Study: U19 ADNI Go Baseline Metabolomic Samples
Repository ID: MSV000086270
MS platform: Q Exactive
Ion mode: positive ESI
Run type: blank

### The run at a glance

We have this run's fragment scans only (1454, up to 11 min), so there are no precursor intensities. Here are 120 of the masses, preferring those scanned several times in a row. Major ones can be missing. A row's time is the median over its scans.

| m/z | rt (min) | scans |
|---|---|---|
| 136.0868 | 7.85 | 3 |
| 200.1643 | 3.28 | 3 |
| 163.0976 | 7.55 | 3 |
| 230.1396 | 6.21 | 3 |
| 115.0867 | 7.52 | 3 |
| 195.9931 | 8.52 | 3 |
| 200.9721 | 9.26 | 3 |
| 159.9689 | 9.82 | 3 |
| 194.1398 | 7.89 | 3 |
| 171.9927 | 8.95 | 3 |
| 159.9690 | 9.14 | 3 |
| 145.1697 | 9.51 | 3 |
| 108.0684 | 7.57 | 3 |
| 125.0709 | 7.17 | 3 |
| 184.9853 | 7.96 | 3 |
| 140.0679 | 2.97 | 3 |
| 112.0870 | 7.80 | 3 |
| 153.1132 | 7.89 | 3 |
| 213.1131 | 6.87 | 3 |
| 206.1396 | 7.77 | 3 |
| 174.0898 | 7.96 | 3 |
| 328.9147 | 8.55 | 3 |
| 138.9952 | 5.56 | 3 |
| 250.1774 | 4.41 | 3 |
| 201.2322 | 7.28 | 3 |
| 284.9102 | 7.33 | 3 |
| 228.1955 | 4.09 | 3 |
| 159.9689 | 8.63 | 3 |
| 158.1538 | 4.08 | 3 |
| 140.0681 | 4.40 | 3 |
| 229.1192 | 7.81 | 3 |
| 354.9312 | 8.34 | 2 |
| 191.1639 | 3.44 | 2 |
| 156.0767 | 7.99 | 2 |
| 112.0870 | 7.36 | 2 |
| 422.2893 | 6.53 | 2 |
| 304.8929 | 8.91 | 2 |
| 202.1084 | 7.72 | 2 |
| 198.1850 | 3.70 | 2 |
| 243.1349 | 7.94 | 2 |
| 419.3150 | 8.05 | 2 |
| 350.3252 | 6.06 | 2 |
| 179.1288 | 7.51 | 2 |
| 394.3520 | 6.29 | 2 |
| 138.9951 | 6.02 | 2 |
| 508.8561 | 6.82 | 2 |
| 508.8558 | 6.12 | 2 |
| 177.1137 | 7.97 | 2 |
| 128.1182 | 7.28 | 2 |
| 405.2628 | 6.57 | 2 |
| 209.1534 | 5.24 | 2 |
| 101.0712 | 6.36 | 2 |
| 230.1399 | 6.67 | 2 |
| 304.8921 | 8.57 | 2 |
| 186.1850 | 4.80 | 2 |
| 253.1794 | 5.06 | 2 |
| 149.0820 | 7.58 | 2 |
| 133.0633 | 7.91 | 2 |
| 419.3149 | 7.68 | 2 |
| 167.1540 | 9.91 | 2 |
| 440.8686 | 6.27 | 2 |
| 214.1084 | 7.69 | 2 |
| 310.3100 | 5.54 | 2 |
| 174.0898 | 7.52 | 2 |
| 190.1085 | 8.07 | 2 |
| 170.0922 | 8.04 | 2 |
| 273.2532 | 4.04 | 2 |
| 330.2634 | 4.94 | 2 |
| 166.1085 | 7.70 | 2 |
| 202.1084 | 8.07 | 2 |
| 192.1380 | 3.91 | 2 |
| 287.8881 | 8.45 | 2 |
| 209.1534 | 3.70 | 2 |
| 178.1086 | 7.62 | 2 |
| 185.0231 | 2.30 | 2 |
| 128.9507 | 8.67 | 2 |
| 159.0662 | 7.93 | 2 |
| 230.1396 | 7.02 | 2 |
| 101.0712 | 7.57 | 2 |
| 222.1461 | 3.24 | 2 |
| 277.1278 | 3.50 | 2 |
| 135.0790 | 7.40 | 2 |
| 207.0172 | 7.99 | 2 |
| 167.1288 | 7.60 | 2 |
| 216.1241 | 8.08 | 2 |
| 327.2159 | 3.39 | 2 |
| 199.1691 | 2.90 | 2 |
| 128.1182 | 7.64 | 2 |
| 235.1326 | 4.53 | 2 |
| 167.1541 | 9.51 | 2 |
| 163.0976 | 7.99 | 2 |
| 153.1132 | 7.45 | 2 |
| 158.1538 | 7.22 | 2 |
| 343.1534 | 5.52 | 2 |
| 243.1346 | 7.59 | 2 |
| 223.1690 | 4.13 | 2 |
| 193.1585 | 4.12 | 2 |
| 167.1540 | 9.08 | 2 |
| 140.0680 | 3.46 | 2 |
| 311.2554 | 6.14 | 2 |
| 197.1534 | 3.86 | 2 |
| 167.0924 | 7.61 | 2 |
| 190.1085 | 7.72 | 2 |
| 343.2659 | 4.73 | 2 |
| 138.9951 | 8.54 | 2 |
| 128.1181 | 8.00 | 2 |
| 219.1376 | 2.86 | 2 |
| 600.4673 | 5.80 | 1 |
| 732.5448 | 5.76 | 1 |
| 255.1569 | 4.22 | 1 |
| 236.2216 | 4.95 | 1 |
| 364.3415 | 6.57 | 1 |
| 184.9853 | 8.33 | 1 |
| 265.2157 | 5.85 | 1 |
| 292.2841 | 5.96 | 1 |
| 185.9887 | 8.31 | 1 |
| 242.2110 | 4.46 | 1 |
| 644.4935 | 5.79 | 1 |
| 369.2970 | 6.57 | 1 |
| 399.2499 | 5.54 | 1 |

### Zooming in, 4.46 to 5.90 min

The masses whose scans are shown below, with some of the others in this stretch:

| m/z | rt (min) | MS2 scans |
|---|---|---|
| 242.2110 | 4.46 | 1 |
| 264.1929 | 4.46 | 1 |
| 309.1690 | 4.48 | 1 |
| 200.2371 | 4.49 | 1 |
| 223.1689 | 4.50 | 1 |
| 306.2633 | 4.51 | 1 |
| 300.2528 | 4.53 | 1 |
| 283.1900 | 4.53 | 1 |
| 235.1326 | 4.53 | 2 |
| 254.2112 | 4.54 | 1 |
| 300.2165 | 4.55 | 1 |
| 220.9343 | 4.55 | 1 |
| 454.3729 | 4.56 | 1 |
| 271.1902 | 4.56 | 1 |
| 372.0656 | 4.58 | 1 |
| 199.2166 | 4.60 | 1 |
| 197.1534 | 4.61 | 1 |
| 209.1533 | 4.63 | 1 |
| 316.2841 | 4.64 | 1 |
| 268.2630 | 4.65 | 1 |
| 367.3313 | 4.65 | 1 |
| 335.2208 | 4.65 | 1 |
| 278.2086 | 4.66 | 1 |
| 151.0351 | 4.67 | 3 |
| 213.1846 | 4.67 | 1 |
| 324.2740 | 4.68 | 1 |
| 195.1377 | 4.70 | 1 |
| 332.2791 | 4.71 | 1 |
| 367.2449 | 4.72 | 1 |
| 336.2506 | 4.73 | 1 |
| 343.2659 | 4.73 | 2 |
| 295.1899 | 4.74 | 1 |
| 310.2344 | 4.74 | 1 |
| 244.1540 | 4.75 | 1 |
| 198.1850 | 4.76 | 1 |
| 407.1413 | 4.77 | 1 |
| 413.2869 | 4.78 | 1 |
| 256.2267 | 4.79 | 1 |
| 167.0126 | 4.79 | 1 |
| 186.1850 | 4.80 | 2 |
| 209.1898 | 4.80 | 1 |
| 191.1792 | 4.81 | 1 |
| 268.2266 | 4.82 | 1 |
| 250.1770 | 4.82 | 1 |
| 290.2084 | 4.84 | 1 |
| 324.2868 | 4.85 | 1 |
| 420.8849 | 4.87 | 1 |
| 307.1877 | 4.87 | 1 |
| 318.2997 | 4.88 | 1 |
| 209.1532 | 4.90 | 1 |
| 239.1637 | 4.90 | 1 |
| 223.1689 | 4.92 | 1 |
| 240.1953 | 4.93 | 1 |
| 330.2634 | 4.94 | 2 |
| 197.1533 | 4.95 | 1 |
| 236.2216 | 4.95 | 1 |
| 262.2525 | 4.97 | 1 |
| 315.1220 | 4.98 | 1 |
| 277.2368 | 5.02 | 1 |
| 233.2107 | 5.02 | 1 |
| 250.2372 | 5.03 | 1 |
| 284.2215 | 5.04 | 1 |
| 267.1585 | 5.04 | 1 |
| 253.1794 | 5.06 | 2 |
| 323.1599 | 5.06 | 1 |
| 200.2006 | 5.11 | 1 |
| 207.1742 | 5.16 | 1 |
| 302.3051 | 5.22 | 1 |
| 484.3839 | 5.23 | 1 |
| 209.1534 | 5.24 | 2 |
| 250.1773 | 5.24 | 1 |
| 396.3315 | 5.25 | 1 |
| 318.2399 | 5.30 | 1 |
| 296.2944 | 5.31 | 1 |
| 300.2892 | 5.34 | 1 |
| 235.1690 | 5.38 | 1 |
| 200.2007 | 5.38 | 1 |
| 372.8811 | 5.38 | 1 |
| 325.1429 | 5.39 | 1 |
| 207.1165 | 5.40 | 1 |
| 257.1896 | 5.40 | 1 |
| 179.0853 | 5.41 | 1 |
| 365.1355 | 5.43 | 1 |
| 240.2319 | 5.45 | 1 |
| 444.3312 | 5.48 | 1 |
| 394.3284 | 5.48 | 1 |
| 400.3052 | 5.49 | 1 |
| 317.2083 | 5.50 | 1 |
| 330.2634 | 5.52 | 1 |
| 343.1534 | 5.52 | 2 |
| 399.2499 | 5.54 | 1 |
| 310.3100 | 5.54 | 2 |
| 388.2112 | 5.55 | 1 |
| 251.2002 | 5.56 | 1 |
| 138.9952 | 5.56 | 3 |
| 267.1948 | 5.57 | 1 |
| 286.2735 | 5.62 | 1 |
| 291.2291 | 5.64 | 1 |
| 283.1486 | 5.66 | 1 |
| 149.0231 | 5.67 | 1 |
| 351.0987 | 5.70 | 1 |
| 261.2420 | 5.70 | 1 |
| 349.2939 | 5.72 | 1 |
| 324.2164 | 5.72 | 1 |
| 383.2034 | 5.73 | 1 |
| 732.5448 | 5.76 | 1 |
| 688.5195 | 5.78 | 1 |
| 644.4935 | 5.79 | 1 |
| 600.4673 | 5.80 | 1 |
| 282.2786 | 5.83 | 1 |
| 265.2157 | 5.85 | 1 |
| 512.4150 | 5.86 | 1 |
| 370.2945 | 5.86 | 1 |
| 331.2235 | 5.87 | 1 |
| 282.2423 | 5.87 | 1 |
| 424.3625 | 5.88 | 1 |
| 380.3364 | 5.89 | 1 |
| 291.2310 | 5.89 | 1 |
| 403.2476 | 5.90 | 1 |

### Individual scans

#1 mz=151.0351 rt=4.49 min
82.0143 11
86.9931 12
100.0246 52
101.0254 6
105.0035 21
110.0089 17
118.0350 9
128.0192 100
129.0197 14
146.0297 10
Reads as magnesium adduct ion (MgC5H7N2O2+).

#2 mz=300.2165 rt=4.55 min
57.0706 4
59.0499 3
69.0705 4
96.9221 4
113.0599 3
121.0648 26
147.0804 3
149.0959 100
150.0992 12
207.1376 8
Assigned product ions: 149.0959 C10H13O+, 121.0648 C8H9O+. Ion C16H30NO4+, likely [M+NH4]+ of C16H26O4; structure open.

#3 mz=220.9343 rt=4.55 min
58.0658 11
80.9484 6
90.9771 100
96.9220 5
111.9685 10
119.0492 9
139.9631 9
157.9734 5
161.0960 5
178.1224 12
Likely inorganic or metal-containing ion.

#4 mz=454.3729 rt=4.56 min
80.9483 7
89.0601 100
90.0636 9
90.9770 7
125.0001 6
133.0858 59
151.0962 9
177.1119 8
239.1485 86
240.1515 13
Assigned ions: 239.1485 C10H23O6+, 177.1119 C8H17O4+, 151.0962 C6H15O4+, 133.0858 C6H13O3+, 89.0601 C4H9O2+. [M+NH4]+ of C23H48O7; a weak lead is CCCCCCCCCCCOCCOCCOCCOCCOCCOCCO or something close to it.

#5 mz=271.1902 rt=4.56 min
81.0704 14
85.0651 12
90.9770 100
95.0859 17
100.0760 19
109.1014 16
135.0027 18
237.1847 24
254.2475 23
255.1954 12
Fragments: 109.1014 C8H13+, 95.0859 C7H11+, 81.0704 C6H9+. Ion formula probably C15H27O4+. Some main peaks are unassigned, so the spectrum may be mixed.

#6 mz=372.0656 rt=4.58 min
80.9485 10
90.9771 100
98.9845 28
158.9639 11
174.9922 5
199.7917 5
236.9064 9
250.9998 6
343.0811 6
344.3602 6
Likely inorganic or metal-containing ion.

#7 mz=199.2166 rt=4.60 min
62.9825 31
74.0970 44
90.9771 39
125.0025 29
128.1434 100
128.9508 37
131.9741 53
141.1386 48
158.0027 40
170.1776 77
By mass alone: 141.1386 C8H17N2+, 128.1434 C8H18N+. No formula scored well. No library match.

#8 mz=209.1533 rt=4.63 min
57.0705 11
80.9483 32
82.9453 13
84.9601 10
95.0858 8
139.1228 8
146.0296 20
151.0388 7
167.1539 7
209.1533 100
Ion formula C13H21O2+; adduct and structure open. A better scan would help confirm this.

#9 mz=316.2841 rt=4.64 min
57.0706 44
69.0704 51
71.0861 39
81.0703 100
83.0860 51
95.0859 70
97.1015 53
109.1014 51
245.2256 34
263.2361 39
Assigned product ions: 97.1015 C7H13+, 95.0859 C7H11+, 83.0860 C6H11+, 81.0703 C6H9+. Ion formula C18H38NO3+; adduct and structure open.

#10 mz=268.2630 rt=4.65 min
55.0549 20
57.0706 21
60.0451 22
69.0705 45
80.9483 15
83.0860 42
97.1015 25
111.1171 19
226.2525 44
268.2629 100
Losses from the precursor: C2H2O to 226.2525. Fragments: 226.2525 C15H32N+, 97.1015 C7H13+, 83.0860 C6H11+, 69.0705 C5H9+, 60.0451 C2H6NO+, 57.0706 C4H9+. Ion formula probably C17H34NO+.

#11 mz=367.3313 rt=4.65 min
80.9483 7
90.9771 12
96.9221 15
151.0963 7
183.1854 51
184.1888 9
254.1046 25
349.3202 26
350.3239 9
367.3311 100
No formula scored well. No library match.

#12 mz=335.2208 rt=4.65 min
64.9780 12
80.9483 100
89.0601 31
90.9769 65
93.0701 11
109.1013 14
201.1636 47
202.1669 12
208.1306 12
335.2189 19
Ion formula C20H31O4+; adduct and structure open. A better scan would help confirm this. Some main peaks are unassigned, so the spectrum may be mixed.

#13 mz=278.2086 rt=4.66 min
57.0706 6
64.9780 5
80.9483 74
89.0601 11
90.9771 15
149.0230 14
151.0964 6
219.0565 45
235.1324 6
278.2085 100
Ion formula C15H29NNaO2+; adduct and structure open. This ion alone may not settle the call. Some main peaks are unassigned, so the spectrum may be mixed.

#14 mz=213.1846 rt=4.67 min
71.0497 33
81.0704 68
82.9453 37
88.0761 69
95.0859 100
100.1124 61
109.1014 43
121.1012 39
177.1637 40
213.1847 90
Losses from the precursor: 2 H2O to 177.1637. By mass alone: 109.1014 C8H13+, 95.0859 C7H11+, 81.0704 C6H9+, 71.0497 C4H7O+. No formula scored well. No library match.

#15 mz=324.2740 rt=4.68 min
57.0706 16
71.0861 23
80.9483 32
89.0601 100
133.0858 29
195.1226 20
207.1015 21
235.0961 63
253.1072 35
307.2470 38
Fragments: 133.0858 C6H13O3+, 89.0601 C4H9O2+. Ion C16H38NO5+, likely [M+NH4]+ of C16H34O5; structure open.

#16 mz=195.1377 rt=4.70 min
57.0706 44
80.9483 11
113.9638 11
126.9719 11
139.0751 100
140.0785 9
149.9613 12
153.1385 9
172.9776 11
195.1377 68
Ion C12H19O2+, likely [M+H]+ of C12H18O2; structure open.

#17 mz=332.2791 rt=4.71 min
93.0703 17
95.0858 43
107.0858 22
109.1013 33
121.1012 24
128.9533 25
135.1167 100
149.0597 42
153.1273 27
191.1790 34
Peaks explained: 135.1167 C10H15+, 109.1013 C8H13+, 95.0858 C7H11+. Ion C18H38NO4+, likely [M+NH4]+ of C18H34O4; structure open.
Chance of each structure for C18H34O4 [M+NH4]+:
  0.29 CC(C)CC(C)(C#CC(C)(CC(C)C)OCCO)OCCO
  0.71 none of these

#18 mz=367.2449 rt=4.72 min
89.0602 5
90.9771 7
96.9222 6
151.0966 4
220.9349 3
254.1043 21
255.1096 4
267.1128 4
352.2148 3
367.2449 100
Ion formula C19H36NaO5+; adduct and structure open. This ion alone may not settle the call.

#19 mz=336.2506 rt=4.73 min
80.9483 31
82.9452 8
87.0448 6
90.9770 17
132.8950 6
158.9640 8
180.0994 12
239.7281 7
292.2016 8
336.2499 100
Ion formula probably C18H35NNaO3+. This ion alone may not settle the call.

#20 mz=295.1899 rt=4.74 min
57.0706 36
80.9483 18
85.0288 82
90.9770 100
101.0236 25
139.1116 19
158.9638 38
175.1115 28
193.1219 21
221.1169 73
Assigned product ions: 221.1169 C13H17O3+, 85.0288 C4H5O2+, 57.0706 C4H9+. Ion formula probably C17H27O4+.

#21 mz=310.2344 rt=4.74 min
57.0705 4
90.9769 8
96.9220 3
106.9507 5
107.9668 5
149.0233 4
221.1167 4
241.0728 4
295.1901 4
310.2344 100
Ion formula C16H33NNaO3+; adduct and structure open. This ion alone may not settle the call.

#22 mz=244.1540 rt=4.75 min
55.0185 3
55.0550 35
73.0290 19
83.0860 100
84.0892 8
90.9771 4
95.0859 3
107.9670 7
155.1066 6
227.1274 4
Assigned ions: 83.0860 C6H11+, 73.0290 C3H5O2+, 55.0550 C4H7+. Tentatively 1,6-Bis(acryloyloxy)hexane, C=CC(=O)OCCCCCCOC(=O)C=C (C12H18O4, [M+NH4]+). Class: Fatty Acyls.
Chance of each structure for C12H18O4 [M+NH4]+:
  0.61 1,6-Bis(acryloyloxy)hexane, C=CC(=O)OCCCCCCOC(=O)C=C
  0.07 (3-methyl-5-prop-2-enoyloxypentyl) prop-2-enoate, C=CC(=O)OCCC(C)CCOC(=O)C=C
  0.04 2-prop-2-enoyloxyhexyl prop-2-enoate, C=CC(=O)OCC(CCCC)OC(=O)C=C
  0.03 5-prop-2-enoyloxyhexyl prop-2-enoate, C=CC(=O)OCCCCC(C)OC(=O)C=C
  0.25 none of these

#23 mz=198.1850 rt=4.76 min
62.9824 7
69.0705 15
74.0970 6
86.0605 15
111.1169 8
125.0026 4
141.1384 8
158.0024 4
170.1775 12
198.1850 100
Ion formula probably C12H24NO+. This spectrum alone may not be enough to confirm it.

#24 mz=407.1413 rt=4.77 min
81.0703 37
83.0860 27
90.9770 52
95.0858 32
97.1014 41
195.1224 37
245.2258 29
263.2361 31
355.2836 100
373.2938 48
By mass alone: 97.1014 C7H13+, 95.0858 C7H11+, 83.0860 C6H11+, 81.0703 C6H9+. No formula scored well. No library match.

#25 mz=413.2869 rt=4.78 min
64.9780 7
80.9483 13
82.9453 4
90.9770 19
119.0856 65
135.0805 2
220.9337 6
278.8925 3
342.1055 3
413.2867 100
Ion C21H42NaO6+, likely [M+Na]+ of C21H42O6; structure open. This ion alone may not settle the call.

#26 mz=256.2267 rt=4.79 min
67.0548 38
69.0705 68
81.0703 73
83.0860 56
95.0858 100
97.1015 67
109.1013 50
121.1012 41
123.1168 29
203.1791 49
Fragment formulas: 95.0858 C7H11+, 81.0703 C6H9+, 69.0705 C5H9+. Ion C15H30NO2+, likely [M+NH4]+ of C15H26O2; structure open.

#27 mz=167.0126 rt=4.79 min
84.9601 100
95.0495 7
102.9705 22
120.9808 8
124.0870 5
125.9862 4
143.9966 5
Likely inorganic or metal-containing ion.

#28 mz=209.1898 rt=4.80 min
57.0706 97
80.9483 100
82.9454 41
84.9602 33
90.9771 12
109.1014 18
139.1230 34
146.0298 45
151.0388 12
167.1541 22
Fragments: 109.1014 C8H13+, 57.0706 C4H9+. Ion C14H25O+, likely [M+H]+ of C14H24O; structure open. Some main peaks are unassigned, so the spectrum may be mixed.

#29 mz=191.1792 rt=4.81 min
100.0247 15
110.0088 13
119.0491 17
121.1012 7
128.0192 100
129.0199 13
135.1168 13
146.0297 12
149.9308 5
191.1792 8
Losses from the precursor: C4H8 to 135.1168. Ion formula probably C14H23+. A better scan would help confirm this. Some main peaks are unassigned, so the spectrum may be mixed.

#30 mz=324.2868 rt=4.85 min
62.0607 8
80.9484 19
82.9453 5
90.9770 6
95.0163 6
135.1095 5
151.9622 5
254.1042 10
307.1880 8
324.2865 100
No formula scored well. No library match.

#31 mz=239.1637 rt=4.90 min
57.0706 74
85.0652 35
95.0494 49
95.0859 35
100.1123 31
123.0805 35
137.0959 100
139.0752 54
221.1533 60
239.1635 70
Fragments: 221.1533 C14H21O2+, 139.0752 C8H11O2+, 137.0959 C9H13O+, 95.0859 C7H11+, 95.0494 C6H7O+, 57.0706 C4H9+. Ion C14H23O3+, likely [M+H]+ of C14H22O3; structure open.

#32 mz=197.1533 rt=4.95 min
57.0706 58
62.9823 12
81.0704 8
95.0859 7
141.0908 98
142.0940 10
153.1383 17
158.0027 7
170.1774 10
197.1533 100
Fragments: 141.0908 C8H13O2+, 95.0859 C7H11+, 81.0704 C6H9+, 57.0706 C4H9+. Ion formula C12H21O2+; adduct and structure open.

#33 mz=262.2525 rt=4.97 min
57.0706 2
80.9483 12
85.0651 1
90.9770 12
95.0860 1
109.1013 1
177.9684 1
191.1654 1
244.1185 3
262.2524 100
Fragments: 109.1013 C8H13+, 95.0860 C7H11+, 57.0706 C4H9+. Ion formula probably C18H32N+.

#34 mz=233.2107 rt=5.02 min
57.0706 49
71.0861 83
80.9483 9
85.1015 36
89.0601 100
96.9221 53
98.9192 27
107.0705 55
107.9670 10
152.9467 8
Fragment formulas: 107.0705 C4H11O3+, 71.0861 C5H11+, 57.0706 C4H9+. Tentatively 2-(2-nonoxyethoxy)ethanol, CCCCCCCCCOCCOCCO (C13H28O3, [M+H]+). Class: Organooxygen compounds.
Chance of each structure for C13H28O3 [M+H]+:
  0.57 2-(2-nonoxyethoxy)ethanol, CCCCCCCCCOCCOCCO
  0.04 2-[2-(7-methyloctoxy)ethoxy]ethanol, CC(C)CCCCCCOCCOCCO
  0.39 none of these

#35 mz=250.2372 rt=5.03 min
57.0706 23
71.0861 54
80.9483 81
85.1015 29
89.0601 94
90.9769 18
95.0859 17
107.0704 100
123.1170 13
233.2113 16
Appears at about the same time as scan 34, and together they fit one molecule, C13H28O3, as [M+H]+ there and [M+NH4]+ here. The ion is then C13H32NO3+.
Chance of each structure for C13H28O3 [M+NH4]+:
  0.41 2-(2-nonoxyethoxy)ethanol, CCCCCCCCCOCCOCCO
  0.09 2-[2-(7-methyloctoxy)ethoxy]ethanol, CC(C)CCCCCCOCCOCCO
  0.04 2-[2-(6-methyloctoxy)ethoxy]ethanol, CCC(C)CCCCCOCCOCCO
  0.46 none of these

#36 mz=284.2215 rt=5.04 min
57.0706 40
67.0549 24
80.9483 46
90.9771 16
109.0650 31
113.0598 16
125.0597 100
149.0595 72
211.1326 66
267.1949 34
Peaks explained: 211.1326 C12H19O3+, 149.0595 C9H9O2+, 125.0597 C7H9O2+. Ion C16H30NO3+, likely [M+NH4]+ of C16H26O3; structure open.

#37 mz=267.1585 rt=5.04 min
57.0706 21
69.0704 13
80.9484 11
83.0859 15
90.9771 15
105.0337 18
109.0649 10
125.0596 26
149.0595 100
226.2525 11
Ion C15H23O4+, likely [M+H]+ of C15H22O4; structure open. Class: Benzene and substituted derivatives.
Chance of each structure for C15H22O4 [M+H]+:
  0.52 2-(2-butoxyethoxy)ethyl benzoate, CCCCOCCOCCOC(=O)c1ccccc1
  0.48 none of these

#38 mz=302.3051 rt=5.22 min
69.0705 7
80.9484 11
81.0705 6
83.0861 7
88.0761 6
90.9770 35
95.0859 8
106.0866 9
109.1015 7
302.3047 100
Assigned ions: 106.0866 C4H12NO2+, 95.0859 C7H11+. Ion C18H40NO2+, likely [M+H]+ of C18H39NO2; structure open.
Chance of each structure for C18H36O2 [M+NH4]+:
  0.10 stearic acid, CCCCCCCCCCCCCCCCCC(=O)O
  0.90 none of these

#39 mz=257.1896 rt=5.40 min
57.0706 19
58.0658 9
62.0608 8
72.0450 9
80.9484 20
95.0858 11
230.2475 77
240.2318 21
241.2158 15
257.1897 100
By mass alone: 95.0858 C7H11+. No formula scored well. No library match.

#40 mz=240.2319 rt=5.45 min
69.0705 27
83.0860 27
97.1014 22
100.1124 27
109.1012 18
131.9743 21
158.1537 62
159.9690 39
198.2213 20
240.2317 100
Losses from the precursor: C2H2O to 198.2213. Assigned ions: 158.1537 C9H20NO+, 100.1124 C6H14N+, 83.0860 C6H11+. Ion C15H30NO+, likely [M+H]+ of C15H29NO; structure open.

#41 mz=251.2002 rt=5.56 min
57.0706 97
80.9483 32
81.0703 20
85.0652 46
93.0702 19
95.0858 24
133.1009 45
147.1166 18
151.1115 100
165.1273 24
Assigned product ions: 151.1115 C10H15O+, 133.1009 C10H13+, 85.0652 C5H9O+, 57.0706 C4H9+. Ion formula C16H27O2+; adduct and structure open.

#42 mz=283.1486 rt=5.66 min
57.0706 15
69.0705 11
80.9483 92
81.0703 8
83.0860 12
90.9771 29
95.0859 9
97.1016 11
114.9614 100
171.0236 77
Fragment formulas: 171.0236 C4H12O3PS+, 114.9614 H4O3PS+, 83.0860 C6H11+, 57.0706 C4H9+. Ion C12H28O3PS+, likely [M+H]+ of C12H27O3PS; structure open.

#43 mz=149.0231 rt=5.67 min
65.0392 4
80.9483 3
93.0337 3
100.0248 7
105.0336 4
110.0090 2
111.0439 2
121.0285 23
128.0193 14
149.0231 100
Fragment formulas: 121.0285 C7H5O2+, 105.0336 C7H5O+. Ion formula C8H5O3+; adduct and structure open. Possibly formed in the source.

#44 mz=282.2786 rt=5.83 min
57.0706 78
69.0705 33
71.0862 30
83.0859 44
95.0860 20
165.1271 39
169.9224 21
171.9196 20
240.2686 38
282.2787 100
Peaks explained: 240.2686 C16H34N+, 83.0859 C6H11+, 69.0705 C5H9+, 57.0706 C4H9+. Ion formula C18H36NO+; adduct and structure open. Possibly formed in the source.

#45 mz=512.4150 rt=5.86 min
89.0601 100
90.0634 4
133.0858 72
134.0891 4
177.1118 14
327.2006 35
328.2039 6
Assigned ions: 177.1118 C8H17O4+, 133.0858 C6H13O3+, 89.0601 C4H9O2+. Ion C26H58NO8+, likely [M+NH4]+ of C26H54O8; structure open. Class: Organooxygen compounds.

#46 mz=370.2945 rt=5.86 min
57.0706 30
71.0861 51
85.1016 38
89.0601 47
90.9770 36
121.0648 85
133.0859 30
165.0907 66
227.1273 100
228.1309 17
Peaks explained: 227.1273 C12H19O4+, 165.0907 C10H13O2+, 121.0648 C8H9O+. Ion C21H40NO4+, likely [M+NH4]+ of C21H36O4; structure open. Class: Phenol ethers.

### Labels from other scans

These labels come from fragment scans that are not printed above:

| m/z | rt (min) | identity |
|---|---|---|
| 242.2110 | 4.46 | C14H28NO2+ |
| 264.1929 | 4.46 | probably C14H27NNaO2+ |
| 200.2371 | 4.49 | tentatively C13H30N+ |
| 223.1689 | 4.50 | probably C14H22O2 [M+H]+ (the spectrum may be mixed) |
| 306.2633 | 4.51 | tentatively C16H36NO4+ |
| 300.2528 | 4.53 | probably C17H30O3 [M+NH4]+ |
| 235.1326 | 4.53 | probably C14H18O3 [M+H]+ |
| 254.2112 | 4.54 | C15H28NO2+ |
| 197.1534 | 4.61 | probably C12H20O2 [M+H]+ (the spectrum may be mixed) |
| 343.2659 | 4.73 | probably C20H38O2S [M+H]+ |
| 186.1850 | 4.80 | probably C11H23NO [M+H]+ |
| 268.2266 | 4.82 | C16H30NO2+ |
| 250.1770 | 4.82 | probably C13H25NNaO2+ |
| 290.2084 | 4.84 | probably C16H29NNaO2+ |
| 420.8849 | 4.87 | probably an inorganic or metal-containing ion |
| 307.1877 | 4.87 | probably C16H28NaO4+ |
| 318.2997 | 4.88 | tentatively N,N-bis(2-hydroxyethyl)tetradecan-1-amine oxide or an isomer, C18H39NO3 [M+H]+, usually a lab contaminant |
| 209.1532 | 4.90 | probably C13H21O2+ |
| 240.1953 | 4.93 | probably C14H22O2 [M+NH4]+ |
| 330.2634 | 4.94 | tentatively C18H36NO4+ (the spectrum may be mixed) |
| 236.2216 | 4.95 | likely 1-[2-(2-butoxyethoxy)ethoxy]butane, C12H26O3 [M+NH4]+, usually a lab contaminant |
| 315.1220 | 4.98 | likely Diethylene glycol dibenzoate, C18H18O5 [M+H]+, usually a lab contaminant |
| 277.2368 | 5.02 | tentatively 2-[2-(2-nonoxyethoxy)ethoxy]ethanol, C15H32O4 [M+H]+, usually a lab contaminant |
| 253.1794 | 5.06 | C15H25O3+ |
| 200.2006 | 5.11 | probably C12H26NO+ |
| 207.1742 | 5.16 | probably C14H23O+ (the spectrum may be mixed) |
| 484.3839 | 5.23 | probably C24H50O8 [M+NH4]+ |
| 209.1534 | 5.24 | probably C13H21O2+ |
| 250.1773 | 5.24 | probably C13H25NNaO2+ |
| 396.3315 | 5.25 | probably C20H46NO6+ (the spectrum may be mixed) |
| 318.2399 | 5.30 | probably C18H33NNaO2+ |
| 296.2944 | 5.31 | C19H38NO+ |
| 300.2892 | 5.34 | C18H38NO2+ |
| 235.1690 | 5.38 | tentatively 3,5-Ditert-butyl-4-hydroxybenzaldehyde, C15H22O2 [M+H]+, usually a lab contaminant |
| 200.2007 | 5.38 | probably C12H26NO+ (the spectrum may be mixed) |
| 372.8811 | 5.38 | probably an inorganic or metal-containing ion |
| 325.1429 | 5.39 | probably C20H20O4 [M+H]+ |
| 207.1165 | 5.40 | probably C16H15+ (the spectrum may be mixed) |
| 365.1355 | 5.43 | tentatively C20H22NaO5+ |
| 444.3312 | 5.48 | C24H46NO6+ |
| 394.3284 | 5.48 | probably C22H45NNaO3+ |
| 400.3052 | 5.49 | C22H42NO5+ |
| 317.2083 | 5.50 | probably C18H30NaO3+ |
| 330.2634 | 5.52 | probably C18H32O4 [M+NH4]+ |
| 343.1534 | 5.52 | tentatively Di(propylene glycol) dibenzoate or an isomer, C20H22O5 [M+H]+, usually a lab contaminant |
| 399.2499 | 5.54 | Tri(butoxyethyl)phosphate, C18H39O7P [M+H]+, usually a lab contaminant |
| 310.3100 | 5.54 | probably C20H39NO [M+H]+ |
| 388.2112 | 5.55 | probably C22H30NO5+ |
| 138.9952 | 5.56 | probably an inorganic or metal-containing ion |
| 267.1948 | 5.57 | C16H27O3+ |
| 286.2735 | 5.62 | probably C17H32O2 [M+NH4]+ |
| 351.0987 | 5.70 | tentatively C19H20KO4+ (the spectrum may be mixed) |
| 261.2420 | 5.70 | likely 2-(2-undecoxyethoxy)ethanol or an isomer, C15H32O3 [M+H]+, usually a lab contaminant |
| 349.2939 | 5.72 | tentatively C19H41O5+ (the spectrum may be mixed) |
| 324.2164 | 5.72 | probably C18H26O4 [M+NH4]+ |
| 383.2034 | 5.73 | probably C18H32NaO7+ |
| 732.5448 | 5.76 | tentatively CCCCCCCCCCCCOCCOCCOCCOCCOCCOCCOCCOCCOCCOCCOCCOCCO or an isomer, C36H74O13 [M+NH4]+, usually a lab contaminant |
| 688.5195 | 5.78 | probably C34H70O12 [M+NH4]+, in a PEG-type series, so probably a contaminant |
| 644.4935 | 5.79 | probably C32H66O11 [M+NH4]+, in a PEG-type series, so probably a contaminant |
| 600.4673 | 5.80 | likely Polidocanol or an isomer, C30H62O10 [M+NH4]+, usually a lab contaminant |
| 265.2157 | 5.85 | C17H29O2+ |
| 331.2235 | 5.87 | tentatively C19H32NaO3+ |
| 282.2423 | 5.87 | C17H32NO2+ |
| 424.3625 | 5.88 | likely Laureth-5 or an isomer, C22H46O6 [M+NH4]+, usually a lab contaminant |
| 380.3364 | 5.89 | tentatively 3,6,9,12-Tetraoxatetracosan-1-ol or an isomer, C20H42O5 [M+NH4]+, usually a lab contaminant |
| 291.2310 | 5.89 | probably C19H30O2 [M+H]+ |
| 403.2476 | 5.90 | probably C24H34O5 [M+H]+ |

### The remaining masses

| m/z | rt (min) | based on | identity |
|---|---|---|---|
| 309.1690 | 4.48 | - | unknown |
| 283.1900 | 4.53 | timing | probably [M+H]+ of the molecule that gives 300.2165 (C16H26O4) |
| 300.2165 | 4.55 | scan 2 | probably C16H26O4 [M+NH4]+ |
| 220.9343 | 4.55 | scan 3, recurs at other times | probably an inorganic or metal-containing ion (perhaps background, or a peak's tail) |
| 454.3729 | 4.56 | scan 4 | tentatively CCCCCCCCCCCOCCOCCOCCOCCOCCOCCO or an isomer, C23H48O7 [M+NH4]+, usually a lab contaminant |
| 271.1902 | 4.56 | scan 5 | tentatively C15H27O4+ (the spectrum may be mixed) |
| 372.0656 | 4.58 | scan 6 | probably an inorganic or metal-containing ion |
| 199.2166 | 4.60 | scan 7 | unknown |
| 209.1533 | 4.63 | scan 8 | probably C13H21O2+ |
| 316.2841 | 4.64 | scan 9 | C18H38NO3+ |
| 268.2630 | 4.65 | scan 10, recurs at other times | tentatively C17H34NO+ (perhaps background, or a peak's tail) |
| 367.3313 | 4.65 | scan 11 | unknown |
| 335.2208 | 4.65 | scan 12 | probably C20H31O4+ (the spectrum may be mixed) |
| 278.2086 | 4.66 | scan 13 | probably C15H29NNaO2+ (the spectrum may be mixed) |
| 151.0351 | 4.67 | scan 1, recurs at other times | probably a magnesium adduct ion (perhaps background, or a peak's tail) |
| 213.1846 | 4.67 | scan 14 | unknown |
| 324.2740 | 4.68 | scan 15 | probably C16H34O5 [M+NH4]+ |
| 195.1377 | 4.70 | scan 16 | probably C12H18O2 [M+H]+ |
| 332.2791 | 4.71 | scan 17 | probably C18H34O4 [M+NH4]+ |
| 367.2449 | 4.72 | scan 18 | probably C19H36NaO5+ |
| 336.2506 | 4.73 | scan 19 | tentatively C18H35NNaO3+ |
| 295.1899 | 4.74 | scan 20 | tentatively C17H27O4+ |
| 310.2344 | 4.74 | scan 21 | probably C16H33NNaO3+ |
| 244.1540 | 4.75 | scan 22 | tentatively 1,6-Bis(acryloyloxy)hexane, C12H18O4 [M+NH4]+, usually a lab contaminant |
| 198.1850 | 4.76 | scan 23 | tentatively C12H24NO+ |
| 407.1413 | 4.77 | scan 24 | unknown |
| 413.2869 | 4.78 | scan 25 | probably C21H42O6 [M+Na]+ |
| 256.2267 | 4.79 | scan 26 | probably C15H26O2 [M+NH4]+ |
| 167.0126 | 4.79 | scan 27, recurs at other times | probably an inorganic or metal-containing ion (perhaps background, or a peak's tail) |
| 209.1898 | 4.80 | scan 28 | probably C14H24O [M+H]+ (the spectrum may be mixed) |
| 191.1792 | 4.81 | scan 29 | tentatively C14H23+ (the spectrum may be mixed) |
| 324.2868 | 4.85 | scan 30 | unknown |
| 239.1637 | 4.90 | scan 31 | probably C14H22O3 [M+H]+ |
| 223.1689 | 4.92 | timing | probably [M+H]+ of the molecule that gives 240.1953 (C14H22O2) |
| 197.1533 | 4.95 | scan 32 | C12H21O2+ |
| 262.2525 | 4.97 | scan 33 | tentatively C18H32N+ |
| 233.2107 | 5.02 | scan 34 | tentatively 2-(2-nonoxyethoxy)ethanol, C13H28O3 [M+H]+, usually a lab contaminant |
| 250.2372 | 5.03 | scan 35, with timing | probably [M+NH4]+ of the molecule that gives 233.2107 (tentatively 2-(2-nonoxyethoxy)ethanol), usually a lab contaminant |
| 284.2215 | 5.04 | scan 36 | probably C16H26O3 [M+NH4]+ |
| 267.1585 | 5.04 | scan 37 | probably C15H22O4 [M+H]+ |
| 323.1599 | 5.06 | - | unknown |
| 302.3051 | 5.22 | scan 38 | probably C18H39NO2 [M+H]+ |
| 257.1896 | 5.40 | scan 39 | unknown |
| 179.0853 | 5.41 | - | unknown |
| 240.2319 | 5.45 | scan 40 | probably C15H29NO [M+H]+ |
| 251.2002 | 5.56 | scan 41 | C16H27O2+ |
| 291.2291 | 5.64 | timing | probably [M+Na]+ of the molecule that gives 286.2735 (C17H32O2) |
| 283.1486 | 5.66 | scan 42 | probably C12H27O3PS [M+H]+ |
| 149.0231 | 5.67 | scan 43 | C8H5O3+ |
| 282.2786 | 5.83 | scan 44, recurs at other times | C18H36NO+ (perhaps background, or a peak's tail) |
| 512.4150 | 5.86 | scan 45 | probably C26H54O8 [M+NH4]+, in a PEG-type series, so probably a contaminant |
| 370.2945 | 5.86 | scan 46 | probably C21H36O4 [M+NH4]+ |

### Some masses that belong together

- At 4.55 min, 2 masses probably come from one molecule, C16H26O4: 300.2165 [M+NH4]+ and 283.1900 [M+H]+.
- At 4.93 min, 2 masses probably come from one molecule, C14H22O2: 240.1953 [M+NH4]+ and 223.1689 [M+H]+.
- At 5.02 min, 2 masses probably come from one molecule, tentatively 2-(2-nonoxyethoxy)ethanol (C13H28O3), usually a lab contaminant: 233.2107 [M+H]+ and 250.2372 [M+NH4]+.
- At 5.62 min, 2 masses probably come from one molecule, C17H32O2: 286.2735 [M+NH4]+ and 291.2291 [M+Na]+.